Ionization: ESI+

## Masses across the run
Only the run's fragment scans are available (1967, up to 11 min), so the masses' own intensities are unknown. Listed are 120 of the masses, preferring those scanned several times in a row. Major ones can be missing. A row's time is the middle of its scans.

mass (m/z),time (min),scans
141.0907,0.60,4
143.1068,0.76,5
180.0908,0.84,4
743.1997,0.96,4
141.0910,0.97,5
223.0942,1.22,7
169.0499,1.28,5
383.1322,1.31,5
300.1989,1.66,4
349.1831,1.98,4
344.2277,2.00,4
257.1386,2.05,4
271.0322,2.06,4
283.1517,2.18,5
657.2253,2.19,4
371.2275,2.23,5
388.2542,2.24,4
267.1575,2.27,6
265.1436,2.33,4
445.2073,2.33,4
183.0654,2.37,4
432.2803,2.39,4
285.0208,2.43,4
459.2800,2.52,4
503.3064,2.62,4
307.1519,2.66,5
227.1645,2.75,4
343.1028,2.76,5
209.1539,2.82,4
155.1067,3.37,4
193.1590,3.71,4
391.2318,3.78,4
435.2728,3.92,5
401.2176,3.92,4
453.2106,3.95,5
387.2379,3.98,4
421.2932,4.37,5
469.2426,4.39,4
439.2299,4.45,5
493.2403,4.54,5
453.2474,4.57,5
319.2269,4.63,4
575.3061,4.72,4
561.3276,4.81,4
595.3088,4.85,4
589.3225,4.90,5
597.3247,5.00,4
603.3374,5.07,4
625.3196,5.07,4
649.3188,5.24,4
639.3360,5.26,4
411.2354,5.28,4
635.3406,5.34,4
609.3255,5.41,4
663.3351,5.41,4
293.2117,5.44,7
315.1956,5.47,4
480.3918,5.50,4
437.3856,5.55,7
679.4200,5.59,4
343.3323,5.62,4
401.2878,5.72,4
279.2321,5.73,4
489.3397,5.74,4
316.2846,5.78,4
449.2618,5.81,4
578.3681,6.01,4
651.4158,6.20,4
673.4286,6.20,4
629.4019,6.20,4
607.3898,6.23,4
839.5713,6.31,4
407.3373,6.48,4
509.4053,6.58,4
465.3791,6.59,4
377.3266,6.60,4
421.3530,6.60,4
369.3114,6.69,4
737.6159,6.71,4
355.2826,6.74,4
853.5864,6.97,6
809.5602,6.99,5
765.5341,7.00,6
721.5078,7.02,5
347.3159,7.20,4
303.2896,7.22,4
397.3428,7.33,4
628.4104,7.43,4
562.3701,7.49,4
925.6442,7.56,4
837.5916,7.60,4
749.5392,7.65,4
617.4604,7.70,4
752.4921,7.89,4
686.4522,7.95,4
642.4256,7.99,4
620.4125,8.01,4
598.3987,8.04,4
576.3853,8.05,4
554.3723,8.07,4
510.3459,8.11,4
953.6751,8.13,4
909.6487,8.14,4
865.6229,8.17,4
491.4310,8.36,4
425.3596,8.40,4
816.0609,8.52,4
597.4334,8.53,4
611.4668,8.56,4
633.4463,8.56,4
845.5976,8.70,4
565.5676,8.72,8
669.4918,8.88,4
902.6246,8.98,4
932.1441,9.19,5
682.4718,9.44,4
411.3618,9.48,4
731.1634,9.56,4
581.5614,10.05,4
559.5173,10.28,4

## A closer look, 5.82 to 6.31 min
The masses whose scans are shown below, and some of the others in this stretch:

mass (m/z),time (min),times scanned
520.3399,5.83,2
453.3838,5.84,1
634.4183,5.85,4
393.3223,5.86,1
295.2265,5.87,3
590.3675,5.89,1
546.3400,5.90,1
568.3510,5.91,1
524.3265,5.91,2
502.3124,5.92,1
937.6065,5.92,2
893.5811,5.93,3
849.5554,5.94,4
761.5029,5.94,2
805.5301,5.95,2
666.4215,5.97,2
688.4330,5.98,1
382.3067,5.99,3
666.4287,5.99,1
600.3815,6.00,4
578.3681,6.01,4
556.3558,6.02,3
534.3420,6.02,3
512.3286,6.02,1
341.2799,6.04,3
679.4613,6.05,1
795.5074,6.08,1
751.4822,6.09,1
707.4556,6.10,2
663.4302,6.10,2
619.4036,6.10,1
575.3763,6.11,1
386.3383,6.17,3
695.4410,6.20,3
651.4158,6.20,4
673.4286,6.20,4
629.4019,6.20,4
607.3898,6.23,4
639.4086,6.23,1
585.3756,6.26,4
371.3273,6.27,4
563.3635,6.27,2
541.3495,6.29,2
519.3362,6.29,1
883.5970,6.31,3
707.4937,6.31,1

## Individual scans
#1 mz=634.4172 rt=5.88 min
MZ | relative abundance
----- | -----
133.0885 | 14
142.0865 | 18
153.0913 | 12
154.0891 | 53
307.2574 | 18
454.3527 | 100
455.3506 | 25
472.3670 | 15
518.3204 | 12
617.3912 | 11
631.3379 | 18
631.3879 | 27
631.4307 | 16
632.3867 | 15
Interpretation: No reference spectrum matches. No confident formula. Precursor loses NH3 to 617.3912, C6H12O6 to 454.3527. By mass alone: 142.0865 C7H12NO2+.

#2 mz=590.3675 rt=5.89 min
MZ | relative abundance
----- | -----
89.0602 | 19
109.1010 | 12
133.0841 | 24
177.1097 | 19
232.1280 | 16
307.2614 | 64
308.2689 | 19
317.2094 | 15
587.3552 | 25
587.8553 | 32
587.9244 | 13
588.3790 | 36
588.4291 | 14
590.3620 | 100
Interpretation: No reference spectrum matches. No confident formula. By mass alone: 109.1010 C8H13+, 89.0602 C4H9O2+. Possible markers: 89.0602 (polyethylene glycol unit).

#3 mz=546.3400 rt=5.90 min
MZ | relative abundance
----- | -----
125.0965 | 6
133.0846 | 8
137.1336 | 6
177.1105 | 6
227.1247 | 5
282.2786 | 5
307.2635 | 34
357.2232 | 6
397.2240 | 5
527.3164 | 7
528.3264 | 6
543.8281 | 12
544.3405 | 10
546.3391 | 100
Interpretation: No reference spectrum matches. No confident formula. By mass alone: 125.0965 C8H13O+.

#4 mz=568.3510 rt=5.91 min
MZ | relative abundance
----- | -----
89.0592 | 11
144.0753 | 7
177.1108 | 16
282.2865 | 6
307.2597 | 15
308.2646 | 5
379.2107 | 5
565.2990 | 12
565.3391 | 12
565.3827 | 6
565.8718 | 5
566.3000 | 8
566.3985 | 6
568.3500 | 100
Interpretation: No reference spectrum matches. No confident formula. By mass alone: 89.0592 C4H9O2+. Possible markers: 89.0592 (polyethylene glycol unit).

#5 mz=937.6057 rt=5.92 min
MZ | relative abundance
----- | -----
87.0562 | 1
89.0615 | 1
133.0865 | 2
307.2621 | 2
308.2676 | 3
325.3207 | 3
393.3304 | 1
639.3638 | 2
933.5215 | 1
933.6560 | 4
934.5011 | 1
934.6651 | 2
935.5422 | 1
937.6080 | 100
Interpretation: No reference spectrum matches. No confident formula. By mass alone: 133.0865 C6H13O3+. Possible markers: 133.0865 (polyethylene glycol unit).

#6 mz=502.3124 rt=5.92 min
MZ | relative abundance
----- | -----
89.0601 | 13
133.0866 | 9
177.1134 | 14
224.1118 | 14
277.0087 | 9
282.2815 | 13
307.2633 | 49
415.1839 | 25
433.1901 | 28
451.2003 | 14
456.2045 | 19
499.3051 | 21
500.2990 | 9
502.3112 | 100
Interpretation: Best ion formula, uncertain: C27H45NNaO6+. This scan alone may not settle the call.

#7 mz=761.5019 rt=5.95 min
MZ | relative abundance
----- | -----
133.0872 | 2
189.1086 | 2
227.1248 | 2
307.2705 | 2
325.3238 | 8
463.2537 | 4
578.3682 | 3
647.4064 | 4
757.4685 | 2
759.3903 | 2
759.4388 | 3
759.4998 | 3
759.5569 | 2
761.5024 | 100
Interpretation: Best ion formula, uncertain: C38H74NaO13+. This spectrum alone may not be enough to confirm it.

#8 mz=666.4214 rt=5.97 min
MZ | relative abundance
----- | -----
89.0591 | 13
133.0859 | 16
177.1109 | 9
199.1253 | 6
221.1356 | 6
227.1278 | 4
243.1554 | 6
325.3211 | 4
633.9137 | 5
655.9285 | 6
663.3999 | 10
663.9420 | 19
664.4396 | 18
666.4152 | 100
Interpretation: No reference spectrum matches. No confident formula. By mass alone: 133.0859 C6H13O3+, 89.0591 C4H9O2+. Possible markers: 133.0859 (polyethylene glycol unit), 89.0591 (polyethylene glycol unit).

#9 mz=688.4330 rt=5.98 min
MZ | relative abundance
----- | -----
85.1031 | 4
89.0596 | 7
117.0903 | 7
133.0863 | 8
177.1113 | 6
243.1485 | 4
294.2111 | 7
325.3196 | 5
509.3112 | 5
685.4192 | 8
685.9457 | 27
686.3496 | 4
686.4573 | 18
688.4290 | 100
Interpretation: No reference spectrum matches. No confident formula. By mass alone: 133.0863 C6H13O3+, 89.0596 C4H9O2+. Possible markers: 133.0863 (polyethylene glycol unit), 89.0596 (polyethylene glycol unit).

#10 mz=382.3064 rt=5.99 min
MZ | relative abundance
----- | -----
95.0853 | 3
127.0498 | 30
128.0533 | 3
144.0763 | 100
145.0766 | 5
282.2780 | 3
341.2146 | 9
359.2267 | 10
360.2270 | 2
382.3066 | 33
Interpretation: Best ion formula, uncertain: C21H40N3O3+. This scan alone may not settle the call. (p = 0.79)

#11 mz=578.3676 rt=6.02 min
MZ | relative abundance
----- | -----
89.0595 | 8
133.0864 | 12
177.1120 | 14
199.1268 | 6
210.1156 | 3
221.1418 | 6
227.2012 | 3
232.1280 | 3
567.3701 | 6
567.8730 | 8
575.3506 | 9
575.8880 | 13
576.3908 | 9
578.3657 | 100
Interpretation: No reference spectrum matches. No confident formula. By mass alone: 133.0864 C6H13O3+, 89.0595 C4H9O2+. Possible markers: 133.0864 (polyethylene glycol unit), 89.0595 (polyethylene glycol unit).

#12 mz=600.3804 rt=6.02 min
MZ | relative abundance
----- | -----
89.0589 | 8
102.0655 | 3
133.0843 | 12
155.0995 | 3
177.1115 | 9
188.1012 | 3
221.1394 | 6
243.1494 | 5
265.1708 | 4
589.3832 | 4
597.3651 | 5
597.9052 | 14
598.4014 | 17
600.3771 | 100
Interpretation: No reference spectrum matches. No confident formula. By mass alone: 102.0655 C3H8N3O+.

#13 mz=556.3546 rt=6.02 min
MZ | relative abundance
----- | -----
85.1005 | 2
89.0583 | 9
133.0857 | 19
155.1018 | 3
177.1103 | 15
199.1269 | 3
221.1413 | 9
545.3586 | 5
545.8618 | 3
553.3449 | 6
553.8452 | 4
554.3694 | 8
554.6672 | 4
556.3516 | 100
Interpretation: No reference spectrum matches. No confident formula. By mass alone: 85.1005 C6H13+.

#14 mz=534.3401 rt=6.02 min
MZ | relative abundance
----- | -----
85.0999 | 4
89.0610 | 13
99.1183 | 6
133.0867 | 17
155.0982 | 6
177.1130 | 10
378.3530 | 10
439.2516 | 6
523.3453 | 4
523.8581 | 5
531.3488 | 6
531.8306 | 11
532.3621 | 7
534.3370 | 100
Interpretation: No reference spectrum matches. No confident formula. By mass alone: 133.0867 C6H13O3+. Possible markers: 133.0867 (polyethylene glycol unit).

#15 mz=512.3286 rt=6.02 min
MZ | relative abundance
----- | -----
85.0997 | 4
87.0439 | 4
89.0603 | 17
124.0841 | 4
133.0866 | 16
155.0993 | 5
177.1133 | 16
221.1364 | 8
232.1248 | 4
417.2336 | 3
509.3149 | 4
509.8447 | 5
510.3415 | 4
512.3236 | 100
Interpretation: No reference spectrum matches. No confident formula. By mass alone: 133.0866 C6H13O3+, 89.0603 C4H9O2+, 87.0439 C4H7O2+. Possible markers: 133.0866 (polyethylene glycol unit), 89.0603 (polyethylene glycol unit).

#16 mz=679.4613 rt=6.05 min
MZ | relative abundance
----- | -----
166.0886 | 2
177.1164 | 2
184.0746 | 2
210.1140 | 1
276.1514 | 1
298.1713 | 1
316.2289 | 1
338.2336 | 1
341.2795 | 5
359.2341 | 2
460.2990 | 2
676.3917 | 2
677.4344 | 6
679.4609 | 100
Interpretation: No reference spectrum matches. No confident formula.

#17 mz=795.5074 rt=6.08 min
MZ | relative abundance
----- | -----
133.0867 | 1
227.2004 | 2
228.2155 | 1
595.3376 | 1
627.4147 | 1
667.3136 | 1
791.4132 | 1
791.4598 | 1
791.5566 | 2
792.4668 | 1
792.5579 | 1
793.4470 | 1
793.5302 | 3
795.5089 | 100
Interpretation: Ion formula C38H76NaO15+; adduct and structure open. Another ion of the same compound would help confirm this.

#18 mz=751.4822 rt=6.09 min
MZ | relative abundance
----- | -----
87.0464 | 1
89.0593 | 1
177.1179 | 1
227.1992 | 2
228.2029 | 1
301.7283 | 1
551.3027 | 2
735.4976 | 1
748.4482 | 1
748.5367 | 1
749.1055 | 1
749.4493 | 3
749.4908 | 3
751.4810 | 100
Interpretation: Best ion formula, uncertain: C36H72NaO14+. This scan alone may not settle the call.

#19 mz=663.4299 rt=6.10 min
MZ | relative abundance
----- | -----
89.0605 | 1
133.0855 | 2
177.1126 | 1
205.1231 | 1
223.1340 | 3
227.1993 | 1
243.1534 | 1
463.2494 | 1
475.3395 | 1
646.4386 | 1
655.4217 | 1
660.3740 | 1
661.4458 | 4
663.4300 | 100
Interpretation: Best ion formula, uncertain: C32H64NaO12+. Another ion of the same compound would help confirm this.

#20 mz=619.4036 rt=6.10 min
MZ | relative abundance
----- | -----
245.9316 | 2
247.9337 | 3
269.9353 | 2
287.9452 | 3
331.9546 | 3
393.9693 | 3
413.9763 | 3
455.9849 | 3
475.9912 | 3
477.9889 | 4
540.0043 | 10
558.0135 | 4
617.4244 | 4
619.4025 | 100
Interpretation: Best ion formula, uncertain: C30H60NaO11+. This scan alone may not settle the call.

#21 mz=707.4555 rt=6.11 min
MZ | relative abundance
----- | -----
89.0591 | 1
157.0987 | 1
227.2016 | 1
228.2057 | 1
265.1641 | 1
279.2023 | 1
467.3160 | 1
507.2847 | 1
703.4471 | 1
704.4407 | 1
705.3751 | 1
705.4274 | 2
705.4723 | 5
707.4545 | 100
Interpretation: Best ion formula, uncertain: C34H68NaO13+. This scan alone may not settle the call.

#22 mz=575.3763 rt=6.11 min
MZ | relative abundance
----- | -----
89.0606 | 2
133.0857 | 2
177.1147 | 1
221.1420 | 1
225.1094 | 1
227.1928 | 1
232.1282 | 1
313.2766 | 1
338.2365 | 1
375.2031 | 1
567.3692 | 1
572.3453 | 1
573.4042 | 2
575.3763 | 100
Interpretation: Best ion formula, uncertain: C28H56NaO10+. This scan alone may not settle the call.

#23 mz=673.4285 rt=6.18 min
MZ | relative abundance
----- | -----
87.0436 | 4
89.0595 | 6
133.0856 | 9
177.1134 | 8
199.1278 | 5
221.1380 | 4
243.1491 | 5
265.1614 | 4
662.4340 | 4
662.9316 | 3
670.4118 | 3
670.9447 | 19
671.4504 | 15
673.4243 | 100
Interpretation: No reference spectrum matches. No confident formula. By mass alone: 89.0595 C4H9O2+, 87.0436 C4H7O2+. Possible markers: 89.0595 (polyethylene glycol unit).

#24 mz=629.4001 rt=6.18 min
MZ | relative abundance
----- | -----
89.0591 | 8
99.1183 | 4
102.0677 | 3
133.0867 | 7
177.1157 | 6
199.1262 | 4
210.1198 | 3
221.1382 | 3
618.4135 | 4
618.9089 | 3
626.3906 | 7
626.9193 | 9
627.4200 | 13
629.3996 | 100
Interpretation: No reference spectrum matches. No confident formula. By mass alone: 133.0867 C6H13O3+, 89.0591 C4H9O2+. Possible markers: 133.0867 (polyethylene glycol unit), 89.0591 (polyethylene glycol unit).

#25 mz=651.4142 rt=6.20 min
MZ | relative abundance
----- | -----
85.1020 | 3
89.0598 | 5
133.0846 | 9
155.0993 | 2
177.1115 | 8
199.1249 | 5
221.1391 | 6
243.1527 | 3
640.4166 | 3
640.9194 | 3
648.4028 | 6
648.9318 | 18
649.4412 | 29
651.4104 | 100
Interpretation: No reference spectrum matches. No confident formula. By mass alone: 89.0598 C4H9O2+, 85.1020 C6H13+. Possible markers: 89.0598 (polyethylene glycol unit).

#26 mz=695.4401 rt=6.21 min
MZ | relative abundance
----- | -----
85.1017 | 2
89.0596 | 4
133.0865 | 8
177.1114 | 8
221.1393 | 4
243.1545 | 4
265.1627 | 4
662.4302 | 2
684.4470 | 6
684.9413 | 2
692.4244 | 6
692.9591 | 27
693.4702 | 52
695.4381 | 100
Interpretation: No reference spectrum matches. No confident formula. By mass alone: 133.0865 C6H13O3+, 89.0596 C4H9O2+.

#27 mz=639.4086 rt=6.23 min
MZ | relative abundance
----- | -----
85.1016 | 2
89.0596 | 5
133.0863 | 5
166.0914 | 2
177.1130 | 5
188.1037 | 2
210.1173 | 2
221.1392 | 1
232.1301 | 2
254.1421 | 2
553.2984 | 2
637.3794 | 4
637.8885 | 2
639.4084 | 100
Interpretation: [M+Na]+ of C33H60O10; best candidate, uncertain: Nonoxynol-9, CCCCCCCCCc1ccc(OCCOCCOCCOCCOCCOCCOCCOCCOCCO)cc1. This scan alone may not settle the call. (p = 0.52).
Chance of each structure for C33H60O10 [M+Na]+: Nonoxynol-9, CCCCCCCCCc1ccc(OCCOCCOCCOCCOCCOCCOCCOCCOCCO)cc1 (0.52); not listed (0.48)

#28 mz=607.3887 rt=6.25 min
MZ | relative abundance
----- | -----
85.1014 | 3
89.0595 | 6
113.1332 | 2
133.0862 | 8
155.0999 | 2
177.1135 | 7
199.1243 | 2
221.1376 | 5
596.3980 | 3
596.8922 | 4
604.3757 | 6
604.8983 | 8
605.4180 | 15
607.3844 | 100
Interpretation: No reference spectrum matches. No confident formula. By mass alone: 133.0862 C6H13O3+, 113.1332 C8H17+, 89.0595 C4H9O2+, 85.1014 C6H13+. Possible markers: 133.0862 (polyethylene glycol unit), 89.0595 (polyethylene glycol unit).

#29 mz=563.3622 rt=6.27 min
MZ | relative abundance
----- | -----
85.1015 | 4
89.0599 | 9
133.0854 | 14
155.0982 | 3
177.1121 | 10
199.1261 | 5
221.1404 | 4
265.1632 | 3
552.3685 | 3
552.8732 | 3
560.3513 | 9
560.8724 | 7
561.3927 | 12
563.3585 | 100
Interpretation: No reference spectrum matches. No confident formula. By mass alone: 89.0599 C4H9O2+, 85.1015 C6H13+. Possible markers: 89.0599 (polyethylene glycol unit).

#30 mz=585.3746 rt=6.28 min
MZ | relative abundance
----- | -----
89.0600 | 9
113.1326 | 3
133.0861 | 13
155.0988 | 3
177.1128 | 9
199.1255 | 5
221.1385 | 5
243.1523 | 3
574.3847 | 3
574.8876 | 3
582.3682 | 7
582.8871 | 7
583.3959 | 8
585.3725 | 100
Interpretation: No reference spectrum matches. No confident formula. By mass alone: 133.0861 C6H13O3+, 113.1326 C8H17+, 89.0600 C4H9O2+. Possible markers: 133.0861 (polyethylene glycol unit), 89.0600 (polyethylene glycol unit).

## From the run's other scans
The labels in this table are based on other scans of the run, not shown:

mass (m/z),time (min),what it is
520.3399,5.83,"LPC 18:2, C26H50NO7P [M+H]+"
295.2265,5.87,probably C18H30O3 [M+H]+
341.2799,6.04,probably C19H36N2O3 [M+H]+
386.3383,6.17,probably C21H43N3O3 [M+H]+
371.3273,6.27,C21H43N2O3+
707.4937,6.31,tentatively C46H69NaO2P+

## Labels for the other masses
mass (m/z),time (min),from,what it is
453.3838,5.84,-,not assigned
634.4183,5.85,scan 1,not assigned
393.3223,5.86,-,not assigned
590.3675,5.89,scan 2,not assigned
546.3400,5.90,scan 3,not assigned
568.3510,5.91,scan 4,not assigned
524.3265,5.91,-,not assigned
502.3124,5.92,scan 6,tentatively C27H45NNaO6+
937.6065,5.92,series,"likely an ethoxylated polymer, in a series 44.026 Da apart in neutral mass"
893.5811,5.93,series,"likely an ethoxylated polymer, in a series 44.026 Da apart in neutral mass"
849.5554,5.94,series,"likely an ethoxylated polymer, in a series 44.026 Da apart in neutral mass"
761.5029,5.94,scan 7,"tentatively C38H74NaO13+, in a PEG-type series, so probably a contaminant"
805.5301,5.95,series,"likely an ethoxylated polymer, in a series 44.026 Da apart in neutral mass"
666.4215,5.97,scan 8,not assigned
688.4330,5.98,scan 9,not assigned
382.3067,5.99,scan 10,tentatively C21H40N3O3+
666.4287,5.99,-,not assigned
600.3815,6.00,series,"likely an ethoxylated polymer, in a series 44.026 Da apart in neutral mass"
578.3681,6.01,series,"likely an ethoxylated polymer, in a series 44.026 Da apart in neutral mass"
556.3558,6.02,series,"likely an ethoxylated polymer, in a series 44.026 Da apart in neutral mass"
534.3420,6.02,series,"likely an ethoxylated polymer, in a series 44.026 Da apart in neutral mass"
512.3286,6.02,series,"likely an ethoxylated polymer, in a series 44.026 Da apart in neutral mass"
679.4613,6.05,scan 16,not assigned
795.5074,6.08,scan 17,"probably C38H76NaO15+, in a PEG-type series, so probably a contaminant"
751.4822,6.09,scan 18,"tentatively C36H72NaO14+, in a PEG-type series, so probably a contaminant"
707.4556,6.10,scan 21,"tentatively C34H68NaO13+, in a PEG-type series, so probably a contaminant"
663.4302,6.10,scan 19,"tentatively C32H64NaO12+, in a PEG-type series, so probably a contaminant"
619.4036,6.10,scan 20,"tentatively C30H60NaO11+, in a PEG-type series, so probably a contaminant"
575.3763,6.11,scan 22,"tentatively C28H56NaO10+, in a PEG-type series, so probably a contaminant"
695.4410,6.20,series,"likely an ethoxylated polymer, in a series 44.026 Da apart in neutral mass"
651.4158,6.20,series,"likely an ethoxylated polymer, in a series 44.026 Da apart in neutral mass"
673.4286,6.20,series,"likely an ethoxylated polymer, in a series 44.026 Da apart in neutral mass"
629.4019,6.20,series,"likely an ethoxylated polymer, in a series 44.026 Da apart in neutral mass"
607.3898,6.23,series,"likely an ethoxylated polymer, in a series 44.026 Da apart in neutral mass"
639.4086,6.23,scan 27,"tentatively Nonoxynol-9, C33H60O10 [M+Na]+, usually a lab contaminant"
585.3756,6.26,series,"likely an ethoxylated polymer, in a series 44.026 Da apart in neutral mass"
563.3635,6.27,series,"likely an ethoxylated polymer, in a series 44.026 Da apart in neutral mass"
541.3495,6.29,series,"likely an ethoxylated polymer, in a series 44.026 Da apart in neutral mass"
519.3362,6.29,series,"likely an ethoxylated polymer, in a series 44.026 Da apart in neutral mass"
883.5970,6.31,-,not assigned